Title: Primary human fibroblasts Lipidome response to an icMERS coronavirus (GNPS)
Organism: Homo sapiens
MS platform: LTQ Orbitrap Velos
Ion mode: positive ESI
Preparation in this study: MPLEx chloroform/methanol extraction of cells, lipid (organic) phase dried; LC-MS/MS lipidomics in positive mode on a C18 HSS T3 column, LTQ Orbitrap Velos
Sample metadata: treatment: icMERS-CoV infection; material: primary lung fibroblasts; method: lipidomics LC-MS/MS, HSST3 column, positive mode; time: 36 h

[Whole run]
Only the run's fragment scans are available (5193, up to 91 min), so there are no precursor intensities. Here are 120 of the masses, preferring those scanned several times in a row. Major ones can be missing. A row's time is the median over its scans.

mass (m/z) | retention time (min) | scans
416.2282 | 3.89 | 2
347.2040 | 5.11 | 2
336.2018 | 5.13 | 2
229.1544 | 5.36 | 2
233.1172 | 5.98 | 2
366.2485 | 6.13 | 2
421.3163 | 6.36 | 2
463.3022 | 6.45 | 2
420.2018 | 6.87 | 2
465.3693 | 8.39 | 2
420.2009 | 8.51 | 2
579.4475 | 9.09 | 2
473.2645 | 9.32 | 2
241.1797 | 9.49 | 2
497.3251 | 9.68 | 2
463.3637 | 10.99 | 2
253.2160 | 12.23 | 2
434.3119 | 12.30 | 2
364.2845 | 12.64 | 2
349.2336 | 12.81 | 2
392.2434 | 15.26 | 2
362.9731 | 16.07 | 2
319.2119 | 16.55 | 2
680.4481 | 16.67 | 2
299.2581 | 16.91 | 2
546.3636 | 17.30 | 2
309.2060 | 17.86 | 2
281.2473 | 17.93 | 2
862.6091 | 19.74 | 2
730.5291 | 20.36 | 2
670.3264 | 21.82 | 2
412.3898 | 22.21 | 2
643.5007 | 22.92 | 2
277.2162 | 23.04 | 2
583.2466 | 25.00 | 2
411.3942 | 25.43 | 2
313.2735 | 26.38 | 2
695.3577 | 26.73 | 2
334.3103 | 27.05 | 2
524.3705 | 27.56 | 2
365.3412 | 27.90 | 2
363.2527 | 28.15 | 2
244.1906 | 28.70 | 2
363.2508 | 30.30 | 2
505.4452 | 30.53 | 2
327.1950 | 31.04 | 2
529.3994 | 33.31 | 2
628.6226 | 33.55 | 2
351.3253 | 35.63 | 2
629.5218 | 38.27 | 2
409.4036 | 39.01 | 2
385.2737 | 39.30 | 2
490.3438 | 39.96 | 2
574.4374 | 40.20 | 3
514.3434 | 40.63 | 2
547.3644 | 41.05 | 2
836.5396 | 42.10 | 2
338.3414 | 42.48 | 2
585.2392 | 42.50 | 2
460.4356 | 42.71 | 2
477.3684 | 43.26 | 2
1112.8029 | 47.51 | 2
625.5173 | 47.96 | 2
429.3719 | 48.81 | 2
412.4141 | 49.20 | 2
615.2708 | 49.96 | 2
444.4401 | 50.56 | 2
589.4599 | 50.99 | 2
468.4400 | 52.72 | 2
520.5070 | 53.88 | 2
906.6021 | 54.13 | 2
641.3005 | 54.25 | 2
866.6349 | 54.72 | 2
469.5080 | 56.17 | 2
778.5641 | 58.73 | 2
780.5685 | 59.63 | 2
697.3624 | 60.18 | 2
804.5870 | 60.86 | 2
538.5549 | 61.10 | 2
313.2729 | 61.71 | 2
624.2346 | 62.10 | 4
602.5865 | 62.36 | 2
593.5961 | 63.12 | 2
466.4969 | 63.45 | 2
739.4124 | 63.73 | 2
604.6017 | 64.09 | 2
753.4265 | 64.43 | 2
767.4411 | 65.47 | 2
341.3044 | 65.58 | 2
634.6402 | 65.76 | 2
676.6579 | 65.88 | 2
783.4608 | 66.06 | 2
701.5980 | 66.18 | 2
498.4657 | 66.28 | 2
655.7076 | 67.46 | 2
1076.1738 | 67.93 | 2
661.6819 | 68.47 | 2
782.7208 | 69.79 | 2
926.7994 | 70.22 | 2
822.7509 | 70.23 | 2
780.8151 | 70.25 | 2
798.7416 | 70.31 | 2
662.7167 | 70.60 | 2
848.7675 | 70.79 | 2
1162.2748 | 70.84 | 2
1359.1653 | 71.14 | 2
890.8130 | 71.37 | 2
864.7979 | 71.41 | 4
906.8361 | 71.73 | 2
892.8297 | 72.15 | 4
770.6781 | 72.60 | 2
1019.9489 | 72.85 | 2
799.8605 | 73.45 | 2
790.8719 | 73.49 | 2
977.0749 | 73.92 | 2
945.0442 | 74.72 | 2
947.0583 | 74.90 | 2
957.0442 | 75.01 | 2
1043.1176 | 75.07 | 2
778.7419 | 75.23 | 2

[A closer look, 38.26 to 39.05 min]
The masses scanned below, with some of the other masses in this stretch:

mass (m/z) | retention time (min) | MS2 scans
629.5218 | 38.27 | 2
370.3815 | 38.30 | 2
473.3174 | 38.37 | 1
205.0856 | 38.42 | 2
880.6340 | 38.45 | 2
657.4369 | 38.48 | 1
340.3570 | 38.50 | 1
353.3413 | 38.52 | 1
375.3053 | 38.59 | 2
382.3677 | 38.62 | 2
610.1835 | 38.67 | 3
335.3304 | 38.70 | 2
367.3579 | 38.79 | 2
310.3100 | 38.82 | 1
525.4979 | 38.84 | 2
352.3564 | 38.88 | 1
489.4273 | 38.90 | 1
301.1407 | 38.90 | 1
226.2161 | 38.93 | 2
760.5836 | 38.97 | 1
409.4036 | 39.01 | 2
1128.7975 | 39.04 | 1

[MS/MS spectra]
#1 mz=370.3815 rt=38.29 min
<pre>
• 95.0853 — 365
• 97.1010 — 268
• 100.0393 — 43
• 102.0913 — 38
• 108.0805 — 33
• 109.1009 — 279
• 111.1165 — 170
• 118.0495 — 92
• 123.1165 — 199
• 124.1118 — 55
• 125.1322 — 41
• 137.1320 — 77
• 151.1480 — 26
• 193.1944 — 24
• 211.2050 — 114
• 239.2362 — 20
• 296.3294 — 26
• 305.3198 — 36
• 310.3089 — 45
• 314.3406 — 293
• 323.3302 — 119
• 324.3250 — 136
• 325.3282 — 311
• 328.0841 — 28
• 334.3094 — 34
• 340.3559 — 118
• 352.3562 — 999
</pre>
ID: Fragments with one fitting formula: 137.1320 C10H17+, 124.1118 C8H14N+, 123.1165 C9H15+, 118.0495 C4H8NO3+, 111.1165 C8H15+, 109.1009 C8H13+, 97.1010 C7H13+, 95.0853 C7H11+. No confident formula. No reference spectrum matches.

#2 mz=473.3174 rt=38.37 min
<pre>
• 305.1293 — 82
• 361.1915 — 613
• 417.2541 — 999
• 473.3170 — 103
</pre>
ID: Ion C29H46O3P+, likely [M+H]+ of C29H45O3P; structure open. Estimated probability 0.70. Likely class: Benzene and substituted derivatives.
Fragment ions: 305.1293 = C17H22O3P+; 361.1915 = C21H30O3P+; 417.2541 = C25H38O3P+ (loss of C4H8); 473.3170 = C29H46O3P+ precursor

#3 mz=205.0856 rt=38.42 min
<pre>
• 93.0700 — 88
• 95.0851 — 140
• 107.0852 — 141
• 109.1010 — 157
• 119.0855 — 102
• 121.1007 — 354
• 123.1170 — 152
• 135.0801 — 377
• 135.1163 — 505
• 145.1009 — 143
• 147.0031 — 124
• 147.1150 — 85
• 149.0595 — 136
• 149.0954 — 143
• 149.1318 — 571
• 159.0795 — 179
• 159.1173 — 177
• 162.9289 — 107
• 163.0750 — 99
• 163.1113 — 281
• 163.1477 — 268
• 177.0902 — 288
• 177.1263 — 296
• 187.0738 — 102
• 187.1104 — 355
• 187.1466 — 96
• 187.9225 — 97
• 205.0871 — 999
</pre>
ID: Composition C12H13O3+; not identified further.

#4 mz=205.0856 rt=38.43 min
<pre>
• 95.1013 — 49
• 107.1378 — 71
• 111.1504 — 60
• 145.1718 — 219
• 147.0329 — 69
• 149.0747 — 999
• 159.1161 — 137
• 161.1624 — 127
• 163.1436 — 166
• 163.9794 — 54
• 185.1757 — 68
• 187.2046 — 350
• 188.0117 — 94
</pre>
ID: Composition C12H13O3+; not identified further. A better scan would help confirm this. Much of the strong signal is not assigned to this ion.

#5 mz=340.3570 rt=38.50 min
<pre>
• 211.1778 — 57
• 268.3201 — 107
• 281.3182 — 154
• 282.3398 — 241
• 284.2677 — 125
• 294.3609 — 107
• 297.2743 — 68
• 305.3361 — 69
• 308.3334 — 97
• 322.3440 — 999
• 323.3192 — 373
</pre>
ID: Tentative composition C22H46NO+. Estimated probability 0.85.
Fragment ions: 281.3182 = C20H41+ (loss of C2H5NO); 322.3440 = C22H44N+ (loss of H2O)

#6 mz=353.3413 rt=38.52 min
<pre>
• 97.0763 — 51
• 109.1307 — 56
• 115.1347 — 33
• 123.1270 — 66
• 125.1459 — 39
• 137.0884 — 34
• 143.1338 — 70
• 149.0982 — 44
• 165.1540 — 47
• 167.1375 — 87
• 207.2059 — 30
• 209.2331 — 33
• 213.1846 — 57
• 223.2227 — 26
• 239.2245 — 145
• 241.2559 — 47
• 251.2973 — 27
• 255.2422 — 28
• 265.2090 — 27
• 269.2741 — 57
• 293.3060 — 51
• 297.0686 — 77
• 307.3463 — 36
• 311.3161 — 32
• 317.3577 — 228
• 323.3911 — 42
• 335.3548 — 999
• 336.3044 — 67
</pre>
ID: Tentative composition C23H45O2+. A better scan would help confirm this.

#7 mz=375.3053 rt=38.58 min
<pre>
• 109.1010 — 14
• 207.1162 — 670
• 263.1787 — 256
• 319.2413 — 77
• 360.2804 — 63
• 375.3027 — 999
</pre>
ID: Tentative composition C28H39+. Estimated probability 0.75.
Fragment ions: 207.1162 = C16H15+; 263.1787 = C20H23+; 319.2413 = C24H31+ (loss of C4H8); 375.3027 = C28H39+ precursor

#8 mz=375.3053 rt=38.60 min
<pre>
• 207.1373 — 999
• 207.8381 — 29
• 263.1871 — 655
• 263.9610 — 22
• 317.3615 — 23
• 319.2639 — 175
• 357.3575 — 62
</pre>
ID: Tentative composition C28H39+. A better scan would help confirm this. Much of the strong signal is not assigned to this ion.

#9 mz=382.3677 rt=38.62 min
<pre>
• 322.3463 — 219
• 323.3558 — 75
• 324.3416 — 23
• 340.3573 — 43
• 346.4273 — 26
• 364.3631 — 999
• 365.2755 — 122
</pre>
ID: Composition C24H48NO2+; not identified further. A better scan would help confirm this. Much of the strong signal is not assigned to this ion.

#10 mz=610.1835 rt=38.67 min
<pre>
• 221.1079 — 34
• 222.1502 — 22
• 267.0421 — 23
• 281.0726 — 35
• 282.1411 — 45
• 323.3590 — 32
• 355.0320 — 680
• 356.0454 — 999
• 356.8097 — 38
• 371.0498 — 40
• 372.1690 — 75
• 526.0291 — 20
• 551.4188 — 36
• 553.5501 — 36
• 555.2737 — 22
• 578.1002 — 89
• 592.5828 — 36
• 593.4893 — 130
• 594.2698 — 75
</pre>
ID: Likely siloxane background ion. A better scan would help confirm this. Estimated probability 0.93.

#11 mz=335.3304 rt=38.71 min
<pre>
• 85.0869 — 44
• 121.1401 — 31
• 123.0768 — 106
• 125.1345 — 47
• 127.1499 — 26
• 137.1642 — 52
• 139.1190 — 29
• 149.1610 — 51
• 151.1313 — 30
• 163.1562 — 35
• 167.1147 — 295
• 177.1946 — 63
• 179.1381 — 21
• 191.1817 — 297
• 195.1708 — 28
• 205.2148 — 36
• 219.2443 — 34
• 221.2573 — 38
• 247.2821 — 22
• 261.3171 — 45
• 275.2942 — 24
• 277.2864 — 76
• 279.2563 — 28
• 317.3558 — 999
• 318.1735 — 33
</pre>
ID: Composition C23H43O+; not identified further. A better scan would help confirm this. Much of the strong signal is not assigned to this ion.

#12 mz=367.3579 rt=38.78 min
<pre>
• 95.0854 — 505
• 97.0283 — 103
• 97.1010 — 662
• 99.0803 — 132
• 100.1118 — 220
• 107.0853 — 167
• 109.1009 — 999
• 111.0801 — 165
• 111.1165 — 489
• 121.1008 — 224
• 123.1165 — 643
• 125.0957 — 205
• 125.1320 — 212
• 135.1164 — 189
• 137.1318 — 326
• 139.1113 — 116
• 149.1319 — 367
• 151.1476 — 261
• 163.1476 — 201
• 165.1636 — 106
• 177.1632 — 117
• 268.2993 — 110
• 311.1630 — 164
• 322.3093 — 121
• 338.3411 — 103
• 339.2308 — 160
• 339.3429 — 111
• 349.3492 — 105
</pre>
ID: Ion C24H47O2+, likely [M+H]+ of C24H46O2; structure open. Estimated probability 0.83.
Fragment ions: 95.0854 = C7H11+; 97.1010 = C7H13+; 99.0803 = C6H11O+; 107.0853 = C8H11+; 109.1009 = C8H13+; 111.0801 = C7H11O+; 111.1165 = C8H15+; 121.1008 = C9H13+; 123.1165 = C9H15+; 125.0957 = C8H13O+; 125.1320 = C9H17+; 135.1164 = C10H15+; 137.1318 = C10H17+; 139.1113 = C9H15O+; 149.1319 = C11H17+; 151.1476 = C11H19+; 163.1476 = C12H19+; 165.1636 = C12H21+; 177.1632 = C13H21+

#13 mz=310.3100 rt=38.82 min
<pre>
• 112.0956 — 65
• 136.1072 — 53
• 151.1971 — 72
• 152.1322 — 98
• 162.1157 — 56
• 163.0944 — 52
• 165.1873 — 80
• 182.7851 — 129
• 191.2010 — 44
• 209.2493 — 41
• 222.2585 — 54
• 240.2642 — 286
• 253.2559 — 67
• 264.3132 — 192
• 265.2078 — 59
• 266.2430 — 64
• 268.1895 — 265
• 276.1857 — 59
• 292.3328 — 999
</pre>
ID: Tentative composition C20H40NO+. A better scan would help confirm this.

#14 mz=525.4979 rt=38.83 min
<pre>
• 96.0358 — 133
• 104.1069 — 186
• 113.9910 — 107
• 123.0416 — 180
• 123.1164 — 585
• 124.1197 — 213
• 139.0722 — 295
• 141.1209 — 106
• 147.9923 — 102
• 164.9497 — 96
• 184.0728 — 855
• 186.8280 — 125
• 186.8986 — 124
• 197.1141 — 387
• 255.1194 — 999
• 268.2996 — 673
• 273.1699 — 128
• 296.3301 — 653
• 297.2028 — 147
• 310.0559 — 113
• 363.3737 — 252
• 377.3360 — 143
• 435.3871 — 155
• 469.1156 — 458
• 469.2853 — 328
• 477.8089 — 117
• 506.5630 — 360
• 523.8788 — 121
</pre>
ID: Fragments with one fitting formula: 123.1164 C9H15+, 104.1069 C5H14NO+. No confident formula. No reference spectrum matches.

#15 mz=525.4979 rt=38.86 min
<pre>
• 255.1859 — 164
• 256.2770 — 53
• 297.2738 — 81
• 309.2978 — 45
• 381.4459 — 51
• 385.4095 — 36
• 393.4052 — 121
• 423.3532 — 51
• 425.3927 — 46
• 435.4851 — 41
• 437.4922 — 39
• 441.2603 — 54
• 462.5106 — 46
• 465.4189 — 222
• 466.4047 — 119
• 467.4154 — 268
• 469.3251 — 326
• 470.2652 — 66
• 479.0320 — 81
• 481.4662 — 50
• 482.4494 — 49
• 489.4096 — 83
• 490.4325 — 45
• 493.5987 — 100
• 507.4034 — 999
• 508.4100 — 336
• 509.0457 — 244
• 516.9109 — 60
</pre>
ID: Tentative composition C32H65N2O3+. A better scan would help confirm this.

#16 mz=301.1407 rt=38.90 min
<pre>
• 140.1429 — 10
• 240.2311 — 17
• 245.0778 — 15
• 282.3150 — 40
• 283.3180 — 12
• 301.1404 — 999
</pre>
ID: Tentative composition C16H22NaO4+.

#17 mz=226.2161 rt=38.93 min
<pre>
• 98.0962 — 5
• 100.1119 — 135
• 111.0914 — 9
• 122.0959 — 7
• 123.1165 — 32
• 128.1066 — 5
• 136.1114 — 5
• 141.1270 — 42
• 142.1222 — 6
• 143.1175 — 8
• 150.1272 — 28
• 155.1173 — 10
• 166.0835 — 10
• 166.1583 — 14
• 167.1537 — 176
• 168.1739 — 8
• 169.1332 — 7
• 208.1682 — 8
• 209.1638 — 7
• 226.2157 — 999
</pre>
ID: Tentative composition C14H28NO+. The call may need more than this one scan. Estimated probability 0.81.
Fragment ions: 100.1119 = C6H14N+; 122.0959 = C8H12N+; 123.1165 = C9H15+; 141.1270 = C9H17O+ (loss of C5H11N); 166.1583 = C11H20N+ (loss of C3H8O); 168.1739 = C11H22N+ (loss of C3H6O); 226.2157 = C14H28NO+ precursor

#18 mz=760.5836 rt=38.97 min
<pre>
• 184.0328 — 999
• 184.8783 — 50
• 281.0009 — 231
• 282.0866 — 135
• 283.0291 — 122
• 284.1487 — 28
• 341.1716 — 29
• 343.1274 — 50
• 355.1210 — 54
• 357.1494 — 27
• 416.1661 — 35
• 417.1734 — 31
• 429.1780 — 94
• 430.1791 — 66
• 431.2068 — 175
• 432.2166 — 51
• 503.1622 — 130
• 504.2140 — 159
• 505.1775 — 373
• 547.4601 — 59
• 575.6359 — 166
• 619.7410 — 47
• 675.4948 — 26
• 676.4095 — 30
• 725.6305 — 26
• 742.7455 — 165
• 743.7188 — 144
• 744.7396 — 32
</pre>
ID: Composition C42H83NO8P+; not identified further.

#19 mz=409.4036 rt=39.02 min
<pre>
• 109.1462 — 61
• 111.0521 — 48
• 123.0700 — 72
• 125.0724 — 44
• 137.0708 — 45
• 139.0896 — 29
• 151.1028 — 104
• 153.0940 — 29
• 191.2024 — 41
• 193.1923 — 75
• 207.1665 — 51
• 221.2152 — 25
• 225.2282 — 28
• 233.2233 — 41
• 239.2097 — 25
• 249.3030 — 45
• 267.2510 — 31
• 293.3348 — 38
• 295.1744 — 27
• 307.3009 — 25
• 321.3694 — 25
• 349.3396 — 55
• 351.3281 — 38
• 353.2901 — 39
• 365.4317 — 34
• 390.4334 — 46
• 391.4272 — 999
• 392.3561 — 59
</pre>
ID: Composition C27H53O2+; not identified further. A better scan would help confirm this. Much of the strong signal is not assigned to this ion.

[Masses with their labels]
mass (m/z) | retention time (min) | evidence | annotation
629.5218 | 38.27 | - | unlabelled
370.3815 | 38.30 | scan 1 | unlabelled
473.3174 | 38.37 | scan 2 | probably C29H45O3P [M+H]+
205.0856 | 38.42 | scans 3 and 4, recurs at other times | probably C12H13O3+ (perhaps background, or a peak's tail)
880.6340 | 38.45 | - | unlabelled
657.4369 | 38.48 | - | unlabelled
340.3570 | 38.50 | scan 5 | tentatively C22H46NO+
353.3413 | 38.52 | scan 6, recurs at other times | tentatively C23H45O2+ (perhaps background, or a peak's tail)
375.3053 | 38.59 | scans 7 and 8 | tentatively C28H39+
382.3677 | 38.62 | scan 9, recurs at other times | probably C24H48NO2+ (the spectrum may be mixed) (perhaps background, or a peak's tail)
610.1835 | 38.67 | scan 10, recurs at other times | probably a siloxane background ion (perhaps background, or a peak's tail)
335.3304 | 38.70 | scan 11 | probably C23H43O+ (the spectrum may be mixed)
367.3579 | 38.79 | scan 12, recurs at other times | probably C24H46O2 [M+H]+ (perhaps background, or a peak's tail)
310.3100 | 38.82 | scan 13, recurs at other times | tentatively C20H40NO+ (perhaps background, or a peak's tail)
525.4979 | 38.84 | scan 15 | tentatively C32H65N2O3+
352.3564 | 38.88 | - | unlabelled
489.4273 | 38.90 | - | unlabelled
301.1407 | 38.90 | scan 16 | tentatively C16H22NaO4+
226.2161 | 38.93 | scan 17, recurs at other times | tentatively C14H28NO+ (perhaps background, or a peak's tail)
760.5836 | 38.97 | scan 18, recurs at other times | probably C42H83NO8P+ (perhaps background, or a peak's tail)
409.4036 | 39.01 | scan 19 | probably C27H53O2+ (the spectrum may be mixed)
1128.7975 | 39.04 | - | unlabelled